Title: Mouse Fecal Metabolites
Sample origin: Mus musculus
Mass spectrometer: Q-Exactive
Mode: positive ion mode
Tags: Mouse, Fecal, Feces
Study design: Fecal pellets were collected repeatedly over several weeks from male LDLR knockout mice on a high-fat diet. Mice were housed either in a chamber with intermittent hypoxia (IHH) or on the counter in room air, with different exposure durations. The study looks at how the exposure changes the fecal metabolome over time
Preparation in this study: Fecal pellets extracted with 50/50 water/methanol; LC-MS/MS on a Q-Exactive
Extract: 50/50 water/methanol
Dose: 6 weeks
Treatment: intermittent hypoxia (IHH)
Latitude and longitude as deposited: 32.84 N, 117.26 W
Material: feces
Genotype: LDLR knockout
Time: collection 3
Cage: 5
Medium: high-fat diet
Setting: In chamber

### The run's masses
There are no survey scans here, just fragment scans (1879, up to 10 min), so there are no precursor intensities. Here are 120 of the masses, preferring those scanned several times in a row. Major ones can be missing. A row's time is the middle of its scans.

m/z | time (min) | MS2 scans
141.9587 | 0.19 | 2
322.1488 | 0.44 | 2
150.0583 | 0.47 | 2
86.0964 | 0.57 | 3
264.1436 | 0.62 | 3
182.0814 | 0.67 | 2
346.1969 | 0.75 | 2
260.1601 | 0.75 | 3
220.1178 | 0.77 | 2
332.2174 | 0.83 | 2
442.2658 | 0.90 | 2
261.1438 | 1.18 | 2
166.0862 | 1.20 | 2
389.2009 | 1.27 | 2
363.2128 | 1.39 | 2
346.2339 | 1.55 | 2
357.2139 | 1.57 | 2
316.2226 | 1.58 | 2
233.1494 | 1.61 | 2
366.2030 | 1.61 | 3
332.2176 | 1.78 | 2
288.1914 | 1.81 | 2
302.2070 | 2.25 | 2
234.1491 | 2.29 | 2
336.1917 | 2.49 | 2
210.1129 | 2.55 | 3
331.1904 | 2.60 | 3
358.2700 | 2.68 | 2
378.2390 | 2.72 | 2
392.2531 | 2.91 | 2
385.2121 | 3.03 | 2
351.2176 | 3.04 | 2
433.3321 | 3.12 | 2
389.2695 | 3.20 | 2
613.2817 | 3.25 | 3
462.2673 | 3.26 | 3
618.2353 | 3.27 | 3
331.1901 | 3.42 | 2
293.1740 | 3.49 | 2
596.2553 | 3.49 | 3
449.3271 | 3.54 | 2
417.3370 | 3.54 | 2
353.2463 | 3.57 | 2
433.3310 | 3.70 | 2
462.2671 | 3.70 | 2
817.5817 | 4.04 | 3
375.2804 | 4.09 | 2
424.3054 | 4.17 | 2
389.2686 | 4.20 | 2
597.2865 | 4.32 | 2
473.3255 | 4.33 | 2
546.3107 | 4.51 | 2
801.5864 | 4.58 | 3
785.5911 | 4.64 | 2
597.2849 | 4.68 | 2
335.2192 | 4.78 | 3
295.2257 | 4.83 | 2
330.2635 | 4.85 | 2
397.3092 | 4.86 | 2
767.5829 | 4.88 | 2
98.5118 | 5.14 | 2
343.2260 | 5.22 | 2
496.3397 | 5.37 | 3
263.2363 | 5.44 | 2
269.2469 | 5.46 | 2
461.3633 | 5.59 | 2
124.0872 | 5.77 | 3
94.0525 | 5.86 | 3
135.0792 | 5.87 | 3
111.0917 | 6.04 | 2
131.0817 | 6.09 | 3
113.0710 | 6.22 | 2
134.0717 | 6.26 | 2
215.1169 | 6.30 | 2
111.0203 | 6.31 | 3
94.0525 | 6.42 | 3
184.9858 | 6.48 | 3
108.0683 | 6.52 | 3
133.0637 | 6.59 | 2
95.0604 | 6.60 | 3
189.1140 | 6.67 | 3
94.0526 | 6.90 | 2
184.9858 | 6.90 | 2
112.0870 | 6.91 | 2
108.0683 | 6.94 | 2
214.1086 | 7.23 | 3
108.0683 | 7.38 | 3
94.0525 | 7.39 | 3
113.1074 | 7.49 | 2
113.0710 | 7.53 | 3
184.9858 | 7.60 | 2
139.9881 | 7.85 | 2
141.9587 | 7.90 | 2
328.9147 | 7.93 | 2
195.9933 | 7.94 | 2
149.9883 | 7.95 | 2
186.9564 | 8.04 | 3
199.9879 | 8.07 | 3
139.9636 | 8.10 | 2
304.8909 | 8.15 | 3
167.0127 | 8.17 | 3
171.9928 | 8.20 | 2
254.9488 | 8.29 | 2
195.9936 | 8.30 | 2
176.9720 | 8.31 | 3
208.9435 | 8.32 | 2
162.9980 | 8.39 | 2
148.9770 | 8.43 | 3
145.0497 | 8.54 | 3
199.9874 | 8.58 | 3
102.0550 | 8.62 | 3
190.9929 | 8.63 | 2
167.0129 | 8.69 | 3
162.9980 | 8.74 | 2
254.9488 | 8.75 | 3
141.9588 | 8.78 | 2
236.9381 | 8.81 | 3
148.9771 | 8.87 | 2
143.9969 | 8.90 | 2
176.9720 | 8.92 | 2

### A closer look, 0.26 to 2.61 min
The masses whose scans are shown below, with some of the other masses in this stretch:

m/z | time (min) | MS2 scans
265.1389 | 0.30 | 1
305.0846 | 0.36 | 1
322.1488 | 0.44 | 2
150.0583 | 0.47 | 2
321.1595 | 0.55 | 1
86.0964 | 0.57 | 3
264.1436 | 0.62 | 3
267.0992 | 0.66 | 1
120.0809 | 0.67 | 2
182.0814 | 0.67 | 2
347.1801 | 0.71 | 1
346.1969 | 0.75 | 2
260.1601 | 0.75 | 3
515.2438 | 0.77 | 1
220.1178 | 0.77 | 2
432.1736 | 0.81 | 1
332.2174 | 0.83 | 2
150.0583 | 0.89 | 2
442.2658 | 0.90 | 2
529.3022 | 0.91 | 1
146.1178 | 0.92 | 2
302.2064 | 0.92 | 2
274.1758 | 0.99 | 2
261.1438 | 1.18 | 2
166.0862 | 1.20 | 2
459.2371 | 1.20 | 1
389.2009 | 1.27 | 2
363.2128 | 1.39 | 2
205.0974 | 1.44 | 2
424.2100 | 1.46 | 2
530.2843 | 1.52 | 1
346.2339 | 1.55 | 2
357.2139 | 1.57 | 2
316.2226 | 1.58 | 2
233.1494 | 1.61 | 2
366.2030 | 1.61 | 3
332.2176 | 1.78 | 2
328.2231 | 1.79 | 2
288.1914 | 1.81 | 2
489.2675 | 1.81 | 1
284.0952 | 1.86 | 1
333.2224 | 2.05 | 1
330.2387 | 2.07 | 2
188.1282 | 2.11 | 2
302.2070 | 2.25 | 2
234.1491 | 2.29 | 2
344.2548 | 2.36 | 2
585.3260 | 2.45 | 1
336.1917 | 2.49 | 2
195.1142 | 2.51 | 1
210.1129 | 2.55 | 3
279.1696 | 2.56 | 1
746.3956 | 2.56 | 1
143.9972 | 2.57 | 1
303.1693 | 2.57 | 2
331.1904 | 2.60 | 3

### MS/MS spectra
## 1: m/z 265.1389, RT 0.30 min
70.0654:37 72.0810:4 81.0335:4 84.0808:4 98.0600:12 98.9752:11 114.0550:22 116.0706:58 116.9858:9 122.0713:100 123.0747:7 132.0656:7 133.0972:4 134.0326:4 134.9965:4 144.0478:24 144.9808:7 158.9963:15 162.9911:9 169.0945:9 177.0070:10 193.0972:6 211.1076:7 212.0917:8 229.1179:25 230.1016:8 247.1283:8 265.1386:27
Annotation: The ion is C10H21N2O6+. A better scan would help confirm this.

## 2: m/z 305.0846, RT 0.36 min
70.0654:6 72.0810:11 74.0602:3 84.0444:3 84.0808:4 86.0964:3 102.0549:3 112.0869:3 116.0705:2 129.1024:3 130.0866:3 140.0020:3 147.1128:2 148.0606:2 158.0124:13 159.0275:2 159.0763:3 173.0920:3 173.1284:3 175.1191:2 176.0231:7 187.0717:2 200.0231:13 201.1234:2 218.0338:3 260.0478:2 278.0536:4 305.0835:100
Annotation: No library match. No confident formula. Precursor loses C6H10O4 to 159.0275. Fragments with one fitting formula: 159.0763 C6H11N2O3+, 116.0705 C5H10NO2+, 102.0549 C4H8NO2+, 86.0964 C5H12N+, 84.0808 C5H10N+, 84.0444 C4H6NO+, 74.0602 C3H8NO+, 72.0810 C4H10N+, 70.0654 C4H8N+. Commonly read as 86.0964 (leucine or isoleucine immonium), 84.0808 (lysine or pipecolate immonium), 84.0444 (glutamate or glutamine fragment), though other structures fit.

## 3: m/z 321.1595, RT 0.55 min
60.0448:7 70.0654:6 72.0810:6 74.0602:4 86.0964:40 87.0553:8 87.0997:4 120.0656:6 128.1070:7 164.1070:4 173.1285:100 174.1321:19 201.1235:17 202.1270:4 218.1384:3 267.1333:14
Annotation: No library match. No confident formula. Fragments with one fitting formula: 120.0656 C4H10NO3+, 87.0553 C3H7N2O+, 86.0964 C5H12N+, 72.0810 C4H10N+, 70.0654 C4H8N+, 60.0448 C2H6NO+. Commonly read as 86.0964 (leucine or isoleucine immonium), though other structures fit.

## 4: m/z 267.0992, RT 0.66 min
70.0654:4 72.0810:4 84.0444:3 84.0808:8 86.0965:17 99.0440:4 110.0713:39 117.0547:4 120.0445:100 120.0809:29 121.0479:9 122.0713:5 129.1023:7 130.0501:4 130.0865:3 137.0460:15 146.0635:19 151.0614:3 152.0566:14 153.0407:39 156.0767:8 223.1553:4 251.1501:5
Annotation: Ion formula probably C12H15N2O5+. A better scan would help confirm this.

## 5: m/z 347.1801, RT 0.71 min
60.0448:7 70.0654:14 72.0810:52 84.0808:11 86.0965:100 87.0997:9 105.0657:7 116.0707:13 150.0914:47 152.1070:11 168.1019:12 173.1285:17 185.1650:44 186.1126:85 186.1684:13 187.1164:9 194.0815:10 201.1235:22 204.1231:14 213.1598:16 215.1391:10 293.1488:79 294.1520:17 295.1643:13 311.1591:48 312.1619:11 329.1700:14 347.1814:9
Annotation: Likely formula C15H26N2O7 ([M+H]+, ion C15H27N2O7+). Likely class: Carboxylic acids and derivatives.
Peaks: m/z 347.1814 C15H27N2O7+ (precursor); m/z 329.1700 C15H25N2O6+; m/z 311.1591 C15H23N2O5+; m/z 293.1488 C15H21N2O4+; m/z 215.1391 C10H19N2O3+; m/z 213.1598 C11H21N2O2+; m/z 204.1231 C9H18NO4+; m/z 201.1235 C9H17N2O3+; m/z 186.1126 C9H16NO3+; m/z 185.1650 C10H21N2O+; m/z 173.1285 C8H17N2O2+; m/z 168.1019 C9H14NO2+; m/z 152.1070 C9H14NO+; m/z 150.0914 C9H12NO+; m/z 116.0707 C5H10NO2+; m/z 105.0657 C3H9N2O2+; m/z 86.0965 C5H12N+; m/z 84.0808 C5H10N+; m/z 72.0810 C4H10N+; m/z 70.0654 C4H8N+; m/z 60.0448 C2H6NO+

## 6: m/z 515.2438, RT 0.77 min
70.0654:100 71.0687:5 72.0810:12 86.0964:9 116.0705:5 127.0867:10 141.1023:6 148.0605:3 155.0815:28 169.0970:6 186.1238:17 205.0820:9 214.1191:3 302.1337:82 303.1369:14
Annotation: Ion formula probably C21H35N6O9+. A better scan would help confirm this.
Peaks: m/z 302.1337 C12H20N3O6+; m/z 186.1238 C8H16N3O2+; m/z 169.0970 C8H13N2O2+; m/z 155.0815 C7H11N2O2+; m/z 141.1023 C7H13N2O+; m/z 127.0867 C6H11N2O+; m/z 116.0705 C5H10NO2+; m/z 86.0964 C5H12N+; m/z 72.0810 C4H10N+; m/z 70.0654 C4H8N+
Chance of each structure for C21H34N6O9 [M+H]+: CC(C)C(NC(=O)C(N)CC(N)=O)C(=O)N1CCCC1C(=O)NCC(=O)NC(CCC(=O)O)C(=O)O (in silico) (0.11); none of these (0.89)

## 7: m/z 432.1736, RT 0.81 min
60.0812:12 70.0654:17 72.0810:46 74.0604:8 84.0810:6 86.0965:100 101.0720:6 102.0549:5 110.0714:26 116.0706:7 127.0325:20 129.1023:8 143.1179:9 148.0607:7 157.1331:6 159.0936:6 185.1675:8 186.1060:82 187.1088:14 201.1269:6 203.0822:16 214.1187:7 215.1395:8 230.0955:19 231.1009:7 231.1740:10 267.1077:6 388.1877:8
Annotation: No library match. No confident formula. Fragments with one fitting formula: 116.0706 C5H10NO2+, 102.0549 C4H8NO2+, 101.0720 C4H9N2O+, 86.0965 C5H12N+, 84.0810 C5H10N+, 74.0604 C3H8NO+, 72.0810 C4H10N+, 70.0654 C4H8N+, 60.0812 C3H10N+. Commonly read as 86.0965 (leucine or isoleucine immonium), 70.0654 (proline immonium), though other structures fit.

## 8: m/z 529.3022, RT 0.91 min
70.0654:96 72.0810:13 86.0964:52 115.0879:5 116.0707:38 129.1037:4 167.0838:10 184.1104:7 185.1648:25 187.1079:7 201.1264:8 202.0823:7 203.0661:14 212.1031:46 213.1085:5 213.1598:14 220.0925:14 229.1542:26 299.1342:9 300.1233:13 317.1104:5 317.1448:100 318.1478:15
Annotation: Tentatively CCC(C)C(N)C(=O)NC(C(=O)N1CCCC1C(=O)NC(CC(N)=O)C(=O)NC(CO)C(=O)O)C(C)C or a related isomer (C23H40N6O8, [M+H]+). Likely class: Polypeptides.
Peaks: m/z 317.1448 C12H21N4O6+; m/z 317.1104 C11H17N4O7+; m/z 299.1342 C12H19N4O5+; m/z 229.1542 C11H21N2O3+; m/z 220.0925 C7H14N3O5+; m/z 213.1598 C11H21N2O2+; m/z 212.1031 C9H14N3O3+; m/z 203.0661 C7H11N2O5+; m/z 202.0823 C7H12N3O4+; m/z 187.1079 C8H15N2O3+; m/z 185.1648 C10H21N2O+; m/z 116.0707 C5H10NO2+; m/z 86.0964 C5H12N+; m/z 72.0810 C4H10N+; m/z 70.0654 C4H8N+

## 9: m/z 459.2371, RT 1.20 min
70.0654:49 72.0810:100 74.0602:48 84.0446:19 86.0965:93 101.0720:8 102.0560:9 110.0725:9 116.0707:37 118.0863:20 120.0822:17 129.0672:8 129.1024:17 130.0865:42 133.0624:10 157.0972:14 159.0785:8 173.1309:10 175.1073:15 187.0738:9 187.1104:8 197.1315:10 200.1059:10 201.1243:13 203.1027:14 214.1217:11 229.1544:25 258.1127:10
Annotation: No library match. No confident formula. Fragments with one fitting formula: 118.0863 C5H12NO2+, 116.0707 C5H10NO2+, 102.0560 C4H8NO2+, 101.0720 C4H9N2O+, 86.0965 C5H12N+, 84.0446 C4H6NO+, 74.0602 C3H8NO+, 72.0810 C4H10N+, 70.0654 C4H8N+. Commonly read as 86.0965 (leucine or isoleucine immonium), 84.0446 (glutamate or glutamine fragment), 70.0654 (proline immonium), though other structures fit.

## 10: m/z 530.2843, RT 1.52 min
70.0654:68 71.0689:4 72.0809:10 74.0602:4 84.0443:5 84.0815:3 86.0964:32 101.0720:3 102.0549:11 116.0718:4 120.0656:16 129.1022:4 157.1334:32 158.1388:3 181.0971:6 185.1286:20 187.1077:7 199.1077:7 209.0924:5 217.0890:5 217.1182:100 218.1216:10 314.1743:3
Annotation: Likely formula C23H39N5O9 ([M+H]+, ion C23H40N5O9+). A better scan would help confirm this.
Peaks: m/z 217.1182 C9H17N2O4+; m/z 209.0924 C10H13N2O3+; m/z 199.1077 C9H15N2O3+; m/z 187.1077 C8H15N2O3+; m/z 185.1286 C9H17N2O2+; m/z 181.0971 C9H13N2O2+; m/z 157.1334 C8H17N2O+; m/z 120.0656 C4H10NO3+; m/z 102.0549 C4H8NO2+; m/z 86.0964 C5H12N+; m/z 84.0443 C4H6NO+; m/z 74.0602 C3H8NO+; m/z 72.0809 C4H10N+; m/z 70.0654 C4H8N+

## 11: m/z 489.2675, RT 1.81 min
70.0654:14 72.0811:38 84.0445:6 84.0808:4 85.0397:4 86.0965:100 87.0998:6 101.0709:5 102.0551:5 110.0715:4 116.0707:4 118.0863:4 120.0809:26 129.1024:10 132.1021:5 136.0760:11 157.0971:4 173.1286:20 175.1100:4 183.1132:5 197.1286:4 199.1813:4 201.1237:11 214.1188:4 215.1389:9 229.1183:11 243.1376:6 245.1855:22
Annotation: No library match. No confident formula. Fragments with one fitting formula: 120.0809 C8H10N+, 86.0965 C5H12N+, 84.0445 C4H6NO+, 72.0811 C4H10N+, 70.0654 C4H8N+. Commonly read as 120.0809 (phenylalanine immonium), 86.0965 (leucine or isoleucine immonium), though other structures fit.

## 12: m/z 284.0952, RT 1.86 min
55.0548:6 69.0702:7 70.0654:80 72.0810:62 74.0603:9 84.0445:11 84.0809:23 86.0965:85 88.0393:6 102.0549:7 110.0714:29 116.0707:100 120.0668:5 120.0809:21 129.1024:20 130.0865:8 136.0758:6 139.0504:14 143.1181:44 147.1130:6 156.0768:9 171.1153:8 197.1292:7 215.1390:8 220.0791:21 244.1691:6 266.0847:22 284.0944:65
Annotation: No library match. No confident formula. Precursor loses H2O to 266.0847, CH2O2 + H2O to 220.0791. Fragments with one fitting formula: 120.0809 C8H10N+, 116.0707 C5H10NO2+, 102.0549 C4H8NO2+, 88.0393 C3H6NO2+, 86.0965 C5H12N+, 84.0809 C5H10N+, 84.0445 C4H6NO+, 74.0603 C3H8NO+, 72.0810 C4H10N+, 70.0654 C4H8N+, 69.0702 C5H9+, 55.0548 C4H7+. Commonly read as 120.0809 (phenylalanine immonium), 86.0965 (leucine or isoleucine immonium), 84.0809 (lysine or pipecolate immonium), though other structures fit.

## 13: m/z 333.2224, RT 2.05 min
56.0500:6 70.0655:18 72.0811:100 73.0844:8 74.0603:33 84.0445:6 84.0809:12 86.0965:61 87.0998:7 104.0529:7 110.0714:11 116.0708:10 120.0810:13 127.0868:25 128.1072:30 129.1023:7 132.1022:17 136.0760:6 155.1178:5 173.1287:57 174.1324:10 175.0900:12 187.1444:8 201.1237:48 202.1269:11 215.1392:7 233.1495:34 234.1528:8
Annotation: Likely formula C15H29N3O5 ([M+H]+, ion C15H30N3O5+). What was isolated is the M+1 isotope of that ion.

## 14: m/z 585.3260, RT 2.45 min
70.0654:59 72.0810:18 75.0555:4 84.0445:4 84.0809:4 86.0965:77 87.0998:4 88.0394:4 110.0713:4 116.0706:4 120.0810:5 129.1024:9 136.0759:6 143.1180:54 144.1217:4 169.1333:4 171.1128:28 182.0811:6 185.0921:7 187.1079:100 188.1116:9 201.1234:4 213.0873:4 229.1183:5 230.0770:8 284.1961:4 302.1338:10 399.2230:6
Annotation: Ion formula probably C26H45N6O9+. A better scan would help confirm this.
Peaks: m/z 399.2230 C18H31N4O6+; m/z 302.1338 C12H20N3O6+; m/z 284.1961 C14H26N3O3+; m/z 230.0770 C8H12N3O5+; m/z 201.1234 C9H17N2O3+; m/z 187.1079 C8H15N2O3+; m/z 185.0921 C8H13N2O3+; m/z 182.0811 C9H12NO3+; m/z 171.1128 C8H15N2O2+; m/z 143.1180 C7H15N2O+; m/z 136.0759 C8H10NO+; m/z 129.1024 C6H13N2O+; m/z 120.0810 C8H10N+; m/z 116.0706 C5H10NO2+; m/z 110.0713 C5H8N3+; m/z 86.0965 C5H12N+; m/z 84.0809 C5H10N+; m/z 84.0445 C4H6NO+; m/z 75.0555 C2H7N2O+; m/z 72.0810 C4H10N+; m/z 70.0654 C4H8N+

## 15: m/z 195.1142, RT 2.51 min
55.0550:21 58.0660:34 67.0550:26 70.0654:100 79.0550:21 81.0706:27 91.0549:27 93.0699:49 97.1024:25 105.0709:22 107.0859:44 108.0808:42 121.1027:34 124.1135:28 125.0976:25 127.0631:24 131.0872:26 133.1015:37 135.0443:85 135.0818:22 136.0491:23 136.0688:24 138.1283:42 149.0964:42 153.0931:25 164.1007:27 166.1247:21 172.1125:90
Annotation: Ion formula probably C10H15N2O2+. The call may need more than this one scan.

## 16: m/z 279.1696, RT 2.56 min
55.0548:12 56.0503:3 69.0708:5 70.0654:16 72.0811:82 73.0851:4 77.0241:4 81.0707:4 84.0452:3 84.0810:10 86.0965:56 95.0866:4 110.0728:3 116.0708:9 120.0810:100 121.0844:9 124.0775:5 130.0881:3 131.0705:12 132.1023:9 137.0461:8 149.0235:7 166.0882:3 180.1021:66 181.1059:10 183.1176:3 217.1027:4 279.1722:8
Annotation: Tentatively COC(=O)C(Cc1ccccc1)NC(=O)C(N)C(C)C or a related isomer (C15H22N2O3, [M+H]+). Likely class: Carboxylic acids and derivatives.
Peaks: m/z 279.1722 C15H23N2O3+ (precursor); m/z 180.1021 C10H14NO2+; m/z 149.0235 C8H5O3+; m/z 132.1023 C6H14NO2+; m/z 131.0705 C6H11O3+; m/z 120.0810 C8H10N+; m/z 116.0708 C5H10NO2+; m/z 86.0965 C5H12N+; m/z 84.0810 C5H10N+; m/z 81.0707 C6H9+; m/z 72.0811 C4H10N+; m/z 70.0654 C4H8N+; m/z 69.0708 C5H9+; m/z 55.0548 C4H7+

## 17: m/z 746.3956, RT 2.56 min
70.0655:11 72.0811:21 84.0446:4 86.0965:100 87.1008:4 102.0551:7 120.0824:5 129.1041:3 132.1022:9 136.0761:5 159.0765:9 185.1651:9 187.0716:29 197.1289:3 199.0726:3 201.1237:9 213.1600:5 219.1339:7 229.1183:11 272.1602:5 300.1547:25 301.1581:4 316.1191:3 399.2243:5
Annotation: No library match. No confident formula. Fragments with one fitting formula: 102.0551 C4H8NO2+, 86.0965 C5H12N+, 72.0811 C4H10N+, 70.0655 C4H8N+. Commonly read as 86.0965 (leucine or isoleucine immonium), though other structures fit.

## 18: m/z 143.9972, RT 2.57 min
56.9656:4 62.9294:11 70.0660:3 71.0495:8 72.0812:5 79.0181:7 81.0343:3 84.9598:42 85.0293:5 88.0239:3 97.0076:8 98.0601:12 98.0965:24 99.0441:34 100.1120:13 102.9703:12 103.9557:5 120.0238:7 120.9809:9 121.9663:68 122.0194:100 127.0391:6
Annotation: Reads as inorganic or metal-containing ion. A better scan would help confirm this.

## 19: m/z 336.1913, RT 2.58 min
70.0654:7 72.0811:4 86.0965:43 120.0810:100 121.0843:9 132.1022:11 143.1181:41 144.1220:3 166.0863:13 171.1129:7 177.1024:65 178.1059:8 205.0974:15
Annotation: Tentatively Gly-Leu-Phe, CC(C)CC(NC(=O)CN)C(=O)NC(Cc1ccccc1)C(=O)O or a related isomer (C17H25N3O4, [M+H]+). Likely class: Carboxylic acids and derivatives.
Peaks: m/z 205.0974 C11H13N2O2+; m/z 177.1024 C10H13N2O+; m/z 171.1129 C8H15N2O2+; m/z 166.0863 C9H12NO2+; m/z 143.1181 C7H15N2O+; m/z 132.1022 C6H14NO2+; m/z 120.0810 C8H10N+; m/z 86.0965 C5H12N+; m/z 72.0811 C4H10N+; m/z 70.0654 C4H8N+
Chance of each structure for C17H25N3O4 [M+H]+: Gly-Leu-Phe, CC(C)CC(NC(=O)CN)C(=O)NC(Cc1ccccc1)C(=O)O (0.29); Gly-Phe-Leu, CC(C)CC(NC(=O)C(Cc1ccccc1)NC(=O)CN)C(=O)O (0.05); Gly-Phe-Ile, CCC(C)C(NC(=O)C(Cc1ccccc1)NC(=O)CN)C(=O)O (0.05); Gly-Ile-Phe, CCC(C)C(NC(=O)CN)C(=O)NC(Cc1ccccc1)C(=O)O (0.05); none of these (0.56)

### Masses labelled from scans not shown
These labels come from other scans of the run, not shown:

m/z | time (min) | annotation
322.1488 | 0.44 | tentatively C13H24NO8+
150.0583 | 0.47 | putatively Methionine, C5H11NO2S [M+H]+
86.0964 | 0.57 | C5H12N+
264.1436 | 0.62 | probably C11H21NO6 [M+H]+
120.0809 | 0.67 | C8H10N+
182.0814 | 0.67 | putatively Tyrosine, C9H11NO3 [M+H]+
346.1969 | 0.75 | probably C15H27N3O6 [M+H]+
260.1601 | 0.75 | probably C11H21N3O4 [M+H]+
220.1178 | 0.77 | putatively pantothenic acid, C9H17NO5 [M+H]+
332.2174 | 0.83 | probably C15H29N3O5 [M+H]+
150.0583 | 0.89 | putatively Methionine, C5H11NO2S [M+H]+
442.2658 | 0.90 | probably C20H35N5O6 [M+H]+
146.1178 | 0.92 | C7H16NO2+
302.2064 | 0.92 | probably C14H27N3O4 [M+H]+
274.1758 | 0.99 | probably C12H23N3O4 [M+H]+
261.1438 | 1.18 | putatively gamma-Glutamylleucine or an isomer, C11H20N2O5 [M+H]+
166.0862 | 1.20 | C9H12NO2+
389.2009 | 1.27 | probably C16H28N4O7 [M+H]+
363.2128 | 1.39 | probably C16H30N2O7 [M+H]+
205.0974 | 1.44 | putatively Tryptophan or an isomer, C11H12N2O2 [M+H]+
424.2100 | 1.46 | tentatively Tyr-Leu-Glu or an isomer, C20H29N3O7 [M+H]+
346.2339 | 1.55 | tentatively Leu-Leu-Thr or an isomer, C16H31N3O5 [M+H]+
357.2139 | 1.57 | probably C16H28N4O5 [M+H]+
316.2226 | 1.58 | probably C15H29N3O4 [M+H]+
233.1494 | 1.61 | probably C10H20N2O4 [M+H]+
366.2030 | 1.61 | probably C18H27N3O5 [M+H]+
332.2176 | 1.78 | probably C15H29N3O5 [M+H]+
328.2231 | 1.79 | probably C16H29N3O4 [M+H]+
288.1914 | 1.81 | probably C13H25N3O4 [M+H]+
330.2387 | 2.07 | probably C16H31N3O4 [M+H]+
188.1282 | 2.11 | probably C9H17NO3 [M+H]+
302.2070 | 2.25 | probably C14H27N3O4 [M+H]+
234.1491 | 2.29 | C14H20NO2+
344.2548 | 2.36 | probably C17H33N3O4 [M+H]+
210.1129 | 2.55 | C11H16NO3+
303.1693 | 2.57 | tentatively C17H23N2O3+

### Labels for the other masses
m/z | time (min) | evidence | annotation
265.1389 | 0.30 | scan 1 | probably C10H21N2O6+
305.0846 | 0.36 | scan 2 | unknown
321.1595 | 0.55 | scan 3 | unknown
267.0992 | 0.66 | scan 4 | tentatively C12H15N2O5+
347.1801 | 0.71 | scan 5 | probably C15H26N2O7 [M+H]+
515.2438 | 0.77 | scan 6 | tentatively C21H35N6O9+
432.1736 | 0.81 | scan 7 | unknown
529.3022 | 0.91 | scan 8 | tentatively CCC(C)C(N)C(=O)NC(C(=O)N1CCCC1C(=O)NC(CC(N)=O)C(=O)NC(CO)C(=O)O)C(C)C or an isomer, C23H40N6O8 [M+H]+
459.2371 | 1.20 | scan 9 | unknown
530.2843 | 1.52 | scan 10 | probably C23H39N5O9 [M+H]+
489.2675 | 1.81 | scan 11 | unknown
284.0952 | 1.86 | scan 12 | unknown
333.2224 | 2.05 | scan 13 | perhaps an isotope peak of C15H30N3O5+
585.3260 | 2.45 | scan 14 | tentatively C26H45N6O9+
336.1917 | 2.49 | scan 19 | tentatively Gly-Leu-Phe or an isomer, C17H25N3O4 [M+H]+
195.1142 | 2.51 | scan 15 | tentatively C10H15N2O2+
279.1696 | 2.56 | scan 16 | tentatively COC(=O)C(Cc1ccccc1)NC(=O)C(N)C(C)C or an isomer, C15H22N2O3 [M+H]+
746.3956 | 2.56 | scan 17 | unknown
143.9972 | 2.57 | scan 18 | probably an inorganic or metal-containing ion
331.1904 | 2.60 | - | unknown